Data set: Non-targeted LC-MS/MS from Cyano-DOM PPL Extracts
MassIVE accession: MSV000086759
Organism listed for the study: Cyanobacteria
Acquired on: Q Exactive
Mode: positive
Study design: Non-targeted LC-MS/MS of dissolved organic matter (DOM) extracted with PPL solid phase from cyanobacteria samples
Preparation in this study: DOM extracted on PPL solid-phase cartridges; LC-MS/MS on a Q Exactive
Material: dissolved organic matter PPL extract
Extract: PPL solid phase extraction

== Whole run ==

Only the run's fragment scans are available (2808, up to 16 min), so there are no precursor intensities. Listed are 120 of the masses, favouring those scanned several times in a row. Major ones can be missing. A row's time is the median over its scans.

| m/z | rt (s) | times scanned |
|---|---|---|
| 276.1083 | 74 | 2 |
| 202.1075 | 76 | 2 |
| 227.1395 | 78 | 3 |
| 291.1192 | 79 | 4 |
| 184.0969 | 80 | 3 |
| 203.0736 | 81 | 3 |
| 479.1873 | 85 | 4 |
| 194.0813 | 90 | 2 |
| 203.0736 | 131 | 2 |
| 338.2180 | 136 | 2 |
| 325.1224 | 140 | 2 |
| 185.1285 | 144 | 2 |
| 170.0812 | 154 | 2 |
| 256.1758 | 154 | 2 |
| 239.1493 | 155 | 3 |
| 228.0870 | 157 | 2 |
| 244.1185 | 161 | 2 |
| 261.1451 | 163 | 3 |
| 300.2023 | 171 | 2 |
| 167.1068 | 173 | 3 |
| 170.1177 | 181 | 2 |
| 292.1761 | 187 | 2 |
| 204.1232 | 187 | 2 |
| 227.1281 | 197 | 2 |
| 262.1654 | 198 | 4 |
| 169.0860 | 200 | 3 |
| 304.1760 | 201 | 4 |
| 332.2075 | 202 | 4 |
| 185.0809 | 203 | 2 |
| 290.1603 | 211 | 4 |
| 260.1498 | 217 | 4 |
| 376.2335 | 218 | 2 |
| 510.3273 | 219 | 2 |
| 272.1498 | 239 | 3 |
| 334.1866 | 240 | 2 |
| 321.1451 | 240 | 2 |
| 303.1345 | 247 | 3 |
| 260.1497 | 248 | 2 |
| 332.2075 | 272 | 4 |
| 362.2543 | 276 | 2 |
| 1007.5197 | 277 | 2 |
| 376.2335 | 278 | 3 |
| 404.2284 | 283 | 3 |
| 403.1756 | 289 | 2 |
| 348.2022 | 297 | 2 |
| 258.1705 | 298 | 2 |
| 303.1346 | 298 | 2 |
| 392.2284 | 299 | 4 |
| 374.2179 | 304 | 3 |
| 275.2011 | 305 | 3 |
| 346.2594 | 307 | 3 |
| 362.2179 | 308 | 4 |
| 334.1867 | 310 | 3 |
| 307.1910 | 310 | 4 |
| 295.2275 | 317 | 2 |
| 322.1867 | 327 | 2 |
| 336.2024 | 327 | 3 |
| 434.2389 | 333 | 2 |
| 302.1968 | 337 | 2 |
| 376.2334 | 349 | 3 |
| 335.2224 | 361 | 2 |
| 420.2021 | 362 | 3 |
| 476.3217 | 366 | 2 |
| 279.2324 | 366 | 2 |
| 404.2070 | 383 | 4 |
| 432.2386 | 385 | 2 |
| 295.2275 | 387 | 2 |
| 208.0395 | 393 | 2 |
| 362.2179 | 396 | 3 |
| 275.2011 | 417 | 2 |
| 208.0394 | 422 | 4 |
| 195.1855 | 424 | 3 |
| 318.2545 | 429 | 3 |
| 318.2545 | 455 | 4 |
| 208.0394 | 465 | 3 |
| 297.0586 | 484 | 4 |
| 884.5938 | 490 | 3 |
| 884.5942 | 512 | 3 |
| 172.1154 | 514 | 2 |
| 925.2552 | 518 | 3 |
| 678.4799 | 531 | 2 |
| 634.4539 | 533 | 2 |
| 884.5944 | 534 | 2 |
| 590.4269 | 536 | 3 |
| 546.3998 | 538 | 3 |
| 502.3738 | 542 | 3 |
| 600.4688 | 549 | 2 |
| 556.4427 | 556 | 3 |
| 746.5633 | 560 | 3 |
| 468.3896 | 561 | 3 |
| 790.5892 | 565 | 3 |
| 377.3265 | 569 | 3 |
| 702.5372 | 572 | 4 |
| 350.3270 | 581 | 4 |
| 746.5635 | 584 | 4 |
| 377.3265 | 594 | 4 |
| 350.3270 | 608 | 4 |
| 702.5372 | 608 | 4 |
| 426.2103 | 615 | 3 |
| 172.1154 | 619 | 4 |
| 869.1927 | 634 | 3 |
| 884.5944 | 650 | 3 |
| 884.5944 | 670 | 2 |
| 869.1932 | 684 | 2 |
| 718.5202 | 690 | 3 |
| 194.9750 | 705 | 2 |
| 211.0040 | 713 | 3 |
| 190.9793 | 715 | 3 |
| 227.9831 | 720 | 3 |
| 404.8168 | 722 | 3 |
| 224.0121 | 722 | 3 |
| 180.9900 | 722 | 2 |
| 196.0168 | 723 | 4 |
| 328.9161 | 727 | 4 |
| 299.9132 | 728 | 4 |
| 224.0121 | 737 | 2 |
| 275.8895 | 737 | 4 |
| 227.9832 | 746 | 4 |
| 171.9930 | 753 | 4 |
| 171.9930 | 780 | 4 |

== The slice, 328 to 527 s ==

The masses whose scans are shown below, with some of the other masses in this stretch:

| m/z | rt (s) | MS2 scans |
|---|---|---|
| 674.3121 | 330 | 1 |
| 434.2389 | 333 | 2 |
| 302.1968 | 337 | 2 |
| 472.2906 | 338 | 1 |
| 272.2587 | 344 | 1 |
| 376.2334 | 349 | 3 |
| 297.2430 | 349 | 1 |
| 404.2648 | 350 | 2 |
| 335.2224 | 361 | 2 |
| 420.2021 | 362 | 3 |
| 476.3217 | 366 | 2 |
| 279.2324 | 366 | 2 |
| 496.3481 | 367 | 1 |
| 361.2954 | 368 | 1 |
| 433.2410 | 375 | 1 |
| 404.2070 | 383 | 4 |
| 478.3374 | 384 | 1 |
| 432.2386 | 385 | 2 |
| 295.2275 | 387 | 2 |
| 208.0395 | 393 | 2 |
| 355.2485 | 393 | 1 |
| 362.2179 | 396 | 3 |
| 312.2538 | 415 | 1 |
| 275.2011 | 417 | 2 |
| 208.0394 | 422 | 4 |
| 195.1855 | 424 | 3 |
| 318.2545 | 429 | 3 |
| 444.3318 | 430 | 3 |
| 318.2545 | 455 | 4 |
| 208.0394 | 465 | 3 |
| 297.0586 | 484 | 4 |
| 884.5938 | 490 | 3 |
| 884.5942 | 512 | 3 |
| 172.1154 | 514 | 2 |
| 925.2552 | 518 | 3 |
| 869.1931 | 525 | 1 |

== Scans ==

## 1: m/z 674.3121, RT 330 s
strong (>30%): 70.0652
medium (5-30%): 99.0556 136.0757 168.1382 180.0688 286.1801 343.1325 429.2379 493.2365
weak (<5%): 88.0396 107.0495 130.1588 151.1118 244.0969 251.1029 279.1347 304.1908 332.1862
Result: Low-mass fragments fit 168.1382 C10H18NO+, 136.0757 C8H10NO+, 99.0556 C4H7N2O+, 70.0652 C4H8N+. No formula scored well. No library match.

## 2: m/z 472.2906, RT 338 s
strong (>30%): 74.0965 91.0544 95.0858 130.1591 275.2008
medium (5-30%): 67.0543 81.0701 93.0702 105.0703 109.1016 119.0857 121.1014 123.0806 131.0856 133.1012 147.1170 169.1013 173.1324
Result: Tentative composition C24H42NO8+.
Fragment ions:
67.0543 C5H7+
81.0701 C6H9+
91.0544 C7H7+
93.0702 C7H9+
95.0858 C7H11+
105.0703 C8H9+
109.1016 C8H13+
119.0857 C9H11+
121.1014 C9H13+
123.0806 C8H11O+
131.0856 C10H11+
133.1012 C10H13+
147.1170 C11H15+
169.1013 C13H13+
173.1324 C13H17+
275.2008 C18H27O2+ (C6H15NO6 lost)

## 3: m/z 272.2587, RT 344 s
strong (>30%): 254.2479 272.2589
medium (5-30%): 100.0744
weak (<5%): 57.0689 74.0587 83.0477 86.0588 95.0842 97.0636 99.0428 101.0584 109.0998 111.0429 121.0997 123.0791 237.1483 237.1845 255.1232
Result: Likely formula C16H33NO2 ([M+H]+, ion C16H34NO2+). This scan alone may not settle the call.
Fragment ions:
254.2479 C16H32NO+ (H2O lost)
272.2589 C16H34NO2+ (precursor)

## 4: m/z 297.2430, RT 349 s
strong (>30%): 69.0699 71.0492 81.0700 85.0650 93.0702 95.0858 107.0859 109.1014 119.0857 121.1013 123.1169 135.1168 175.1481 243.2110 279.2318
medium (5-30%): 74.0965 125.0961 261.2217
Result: Ion formula C18H33O3+; adduct and structure open.
Fragment ions:
69.0699 C5H9+
71.0492 C4H7O+
81.0700 C6H9+
85.0650 C5H9O+
93.0702 C7H9+
95.0858 C7H11+
107.0859 C8H11+ (C10H22O3 lost)
109.1014 C8H13+ (C10H20O3 lost)
119.0857 C9H11+
121.1013 C9H13+ (C9H20O3 lost)
123.1169 C9H15+ (C9H18O3 lost)
125.0961 C8H13O+ (C10H20O2 lost)
135.1168 C10H15+ (C8H18O3 lost)
243.2110 C18H27+ (3 H2O lost)
261.2217 C18H29O+ (2 H2O lost)
279.2318 C18H31O2+ (H2O lost)

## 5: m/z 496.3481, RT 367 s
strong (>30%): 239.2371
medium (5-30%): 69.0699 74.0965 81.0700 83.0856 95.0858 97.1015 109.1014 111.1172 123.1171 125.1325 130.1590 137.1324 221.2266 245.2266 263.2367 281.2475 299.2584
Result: Tentative composition C24H50NO9+.
Fragment ions:
69.0699 C5H9+
81.0700 C6H9+
83.0856 C6H11+
95.0858 C7H11+
97.1015 C7H13+
109.1014 C8H13+
111.1172 C8H15+
123.1171 C9H15+
125.1325 C9H17+
137.1324 C10H17+
221.2266 C16H29+
239.2371 C16H31O+
245.2266 C18H29+
263.2367 C18H31O+
299.2584 C18H35O3+ (C6H15NO6 lost)

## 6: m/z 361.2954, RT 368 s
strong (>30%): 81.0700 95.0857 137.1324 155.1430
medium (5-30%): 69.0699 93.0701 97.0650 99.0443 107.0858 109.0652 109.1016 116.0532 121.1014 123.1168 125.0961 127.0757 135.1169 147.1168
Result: Likely formula C20H40O5 ([M+H]+, ion C20H41O5+).
Fragment ions:
69.0699 C5H9+
81.0700 C6H9+
93.0701 C7H9+
95.0857 C7H11+
97.0650 C6H9O+
99.0443 C5H7O2+
107.0858 C8H11+
109.0652 C7H9O+
109.1016 C8H13+
121.1014 C9H13+
123.1168 C9H15+
125.0961 C8H13O+
127.0757 C7H11O2+
135.1169 C10H15+
137.1324 C10H17+
147.1168 C11H15+
155.1430 C10H19O+

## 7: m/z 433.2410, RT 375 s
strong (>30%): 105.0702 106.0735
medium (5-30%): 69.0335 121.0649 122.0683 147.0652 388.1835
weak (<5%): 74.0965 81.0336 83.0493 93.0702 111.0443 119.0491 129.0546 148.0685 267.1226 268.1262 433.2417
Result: Low-mass fragments fit 121.0649 C8H9O+, 105.0702 C8H9+, 69.0335 C4H5O+. No formula scored well. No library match.

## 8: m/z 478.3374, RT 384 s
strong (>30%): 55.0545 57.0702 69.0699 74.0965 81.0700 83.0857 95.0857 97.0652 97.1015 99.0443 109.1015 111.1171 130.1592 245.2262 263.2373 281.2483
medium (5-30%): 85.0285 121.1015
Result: Ranked ion formulas (unconfirmed): C24H48NO8+, score 0.73; C28H48NO3S+, score 0.10. Under C24H48NO8+: fragment formulas: 281.2483 C18H33O2+, 245.2262 C18H29+, 121.1015 C9H13+, 111.1171 C8H15+, 109.1015 C8H13+, 99.0443 C5H7O2+, 97.1015 C7H13+, 97.0652 C6H9O+, 95.0857 C7H11+, 85.0285 C4H5O2+, 83.0857 C6H11+, 81.0700 C6H9+, 69.0699 C5H9+, 57.0702 C4H9+, 55.0545 C4H7+. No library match.

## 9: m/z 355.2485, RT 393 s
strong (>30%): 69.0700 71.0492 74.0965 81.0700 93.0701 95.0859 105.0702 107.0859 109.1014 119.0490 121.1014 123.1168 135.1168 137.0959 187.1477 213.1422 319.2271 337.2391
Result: Likely formula C20H34O5 ([M+H]+, ion C20H35O5+).
Candidates for C20H34O5 [M+H]+, with the chance of each:
0.14 CCC1OC(=O)C(C)C(O)C(C)C(O)C(C)CCC(=O)C(C)=CC1C
0.13 CCC1OC(=O)C(C)C(O)C(C)=CC(C)CC(C)C(=O)CC(O)C1C
0.73 not listed
Fragment ions:
69.0700 C5H9+
71.0492 C4H7O+
81.0700 C6H9+
93.0701 C7H9+
95.0859 C7H11+
105.0702 C8H9+
107.0859 C8H11+
109.1014 C8H13+
119.0490 C8H7O+
121.1014 C9H13+
123.1168 C9H15+
135.1168 C10H15+
137.0959 C9H13O+
187.1477 C14H19+
319.2271 C20H31O3+ (2 H2O lost)

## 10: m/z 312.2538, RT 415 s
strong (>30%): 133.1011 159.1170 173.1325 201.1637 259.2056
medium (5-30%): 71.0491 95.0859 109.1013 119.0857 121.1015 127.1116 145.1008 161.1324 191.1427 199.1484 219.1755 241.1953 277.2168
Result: Ion formula C18H34NO3+; adduct and structure open.
Fragment ions:
71.0491 C4H7O+
95.0859 C7H11+
109.1013 C8H13+
119.0857 C9H11+
121.1015 C9H13+ (C9H21NO3 lost)
127.1116 C8H15O+ (C10H19NO2 lost)
133.1011 C10H13+
145.1008 C11H13+
159.1170 C12H15+
161.1324 C12H17+
199.1484 C15H19+
201.1637 C15H21+
219.1755 C15H23O+
241.1953 C18H25+
259.2056 C18H27O+ (2 H2O + NH3 lost)
277.2168 C18H29O2+ (H2O + NH3 lost)

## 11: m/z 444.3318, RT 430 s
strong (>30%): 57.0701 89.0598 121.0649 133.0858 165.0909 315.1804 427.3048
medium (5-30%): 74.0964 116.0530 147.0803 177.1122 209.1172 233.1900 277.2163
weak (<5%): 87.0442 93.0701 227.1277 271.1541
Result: Likely CC(C)(C)CC(C)(C)c1ccc(OCCOCCOCCOCCOCCO)cc1 (C24H42O6, [M+NH4]+).
Candidates for C24H42O6 [M+NH4]+, with the chance of each:
0.77 CC(C)(C)CC(C)(C)c1ccc(OCCOCCOCCOCCOCCO)cc1
0.23 not listed
Fragment ions:
57.0701 C4H9+ from *C(C)(C)C
121.0649 C8H9O+
147.0803 C10H11O+
165.0909 C10H13O2+
209.1172 C12H17O3+
227.1277 C12H19O4+
233.1900 C16H25O+ from *CCOc1ccc(C(C)(C)CC(C)(C)C)cc1
315.1804 C16H27O6+ from *c1ccc(OCCOCCOCCOCCOCCO)cc1
427.3048 C24H43O6+ (NH3 lost)

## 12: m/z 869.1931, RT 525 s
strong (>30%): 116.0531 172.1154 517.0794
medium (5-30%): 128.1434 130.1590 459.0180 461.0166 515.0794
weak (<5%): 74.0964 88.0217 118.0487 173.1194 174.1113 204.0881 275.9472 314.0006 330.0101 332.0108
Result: Low-mass fragments fit 130.1590 C8H20N+, 128.1434 C8H18N+. No formula scored well. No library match.

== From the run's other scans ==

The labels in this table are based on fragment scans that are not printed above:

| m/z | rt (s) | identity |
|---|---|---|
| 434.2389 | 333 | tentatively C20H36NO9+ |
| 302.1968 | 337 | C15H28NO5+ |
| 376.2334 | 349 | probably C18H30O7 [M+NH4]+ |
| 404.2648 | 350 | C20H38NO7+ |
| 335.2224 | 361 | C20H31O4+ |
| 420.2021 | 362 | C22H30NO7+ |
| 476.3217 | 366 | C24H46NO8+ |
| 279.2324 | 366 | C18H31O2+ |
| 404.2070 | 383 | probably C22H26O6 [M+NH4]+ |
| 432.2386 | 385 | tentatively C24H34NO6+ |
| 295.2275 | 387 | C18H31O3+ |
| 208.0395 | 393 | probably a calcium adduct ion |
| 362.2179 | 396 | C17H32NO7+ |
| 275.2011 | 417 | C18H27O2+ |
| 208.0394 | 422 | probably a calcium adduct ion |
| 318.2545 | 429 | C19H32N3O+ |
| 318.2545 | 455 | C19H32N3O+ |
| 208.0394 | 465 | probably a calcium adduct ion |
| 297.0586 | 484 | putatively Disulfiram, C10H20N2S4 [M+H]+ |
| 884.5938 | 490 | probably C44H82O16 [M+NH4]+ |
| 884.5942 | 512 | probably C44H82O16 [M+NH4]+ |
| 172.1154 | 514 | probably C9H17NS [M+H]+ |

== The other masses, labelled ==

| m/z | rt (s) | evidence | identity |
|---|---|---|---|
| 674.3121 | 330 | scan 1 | unassigned |
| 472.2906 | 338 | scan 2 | tentatively C24H42NO8+ |
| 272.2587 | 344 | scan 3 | probably C16H33NO2 [M+H]+ |
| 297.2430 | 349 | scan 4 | C18H33O3+ |
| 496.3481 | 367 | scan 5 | tentatively C24H50NO9+ |
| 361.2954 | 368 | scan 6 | probably C20H40O5 [M+H]+ |
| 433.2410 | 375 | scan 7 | unassigned |
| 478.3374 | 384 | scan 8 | unassigned |
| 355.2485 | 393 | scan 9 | probably C20H34O5 [M+H]+ |
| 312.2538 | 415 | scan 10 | C18H34NO3+ |
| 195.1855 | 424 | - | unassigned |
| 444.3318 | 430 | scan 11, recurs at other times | likely CC(C)(C)CC(C)(C)c1ccc(OCCOCCOCCOCCOCCO)cc1, C24H42O6 [M+NH4]+, usually a lab contaminant (perhaps background, or a peak's tail) |
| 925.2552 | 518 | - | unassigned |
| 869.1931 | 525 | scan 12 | unassigned |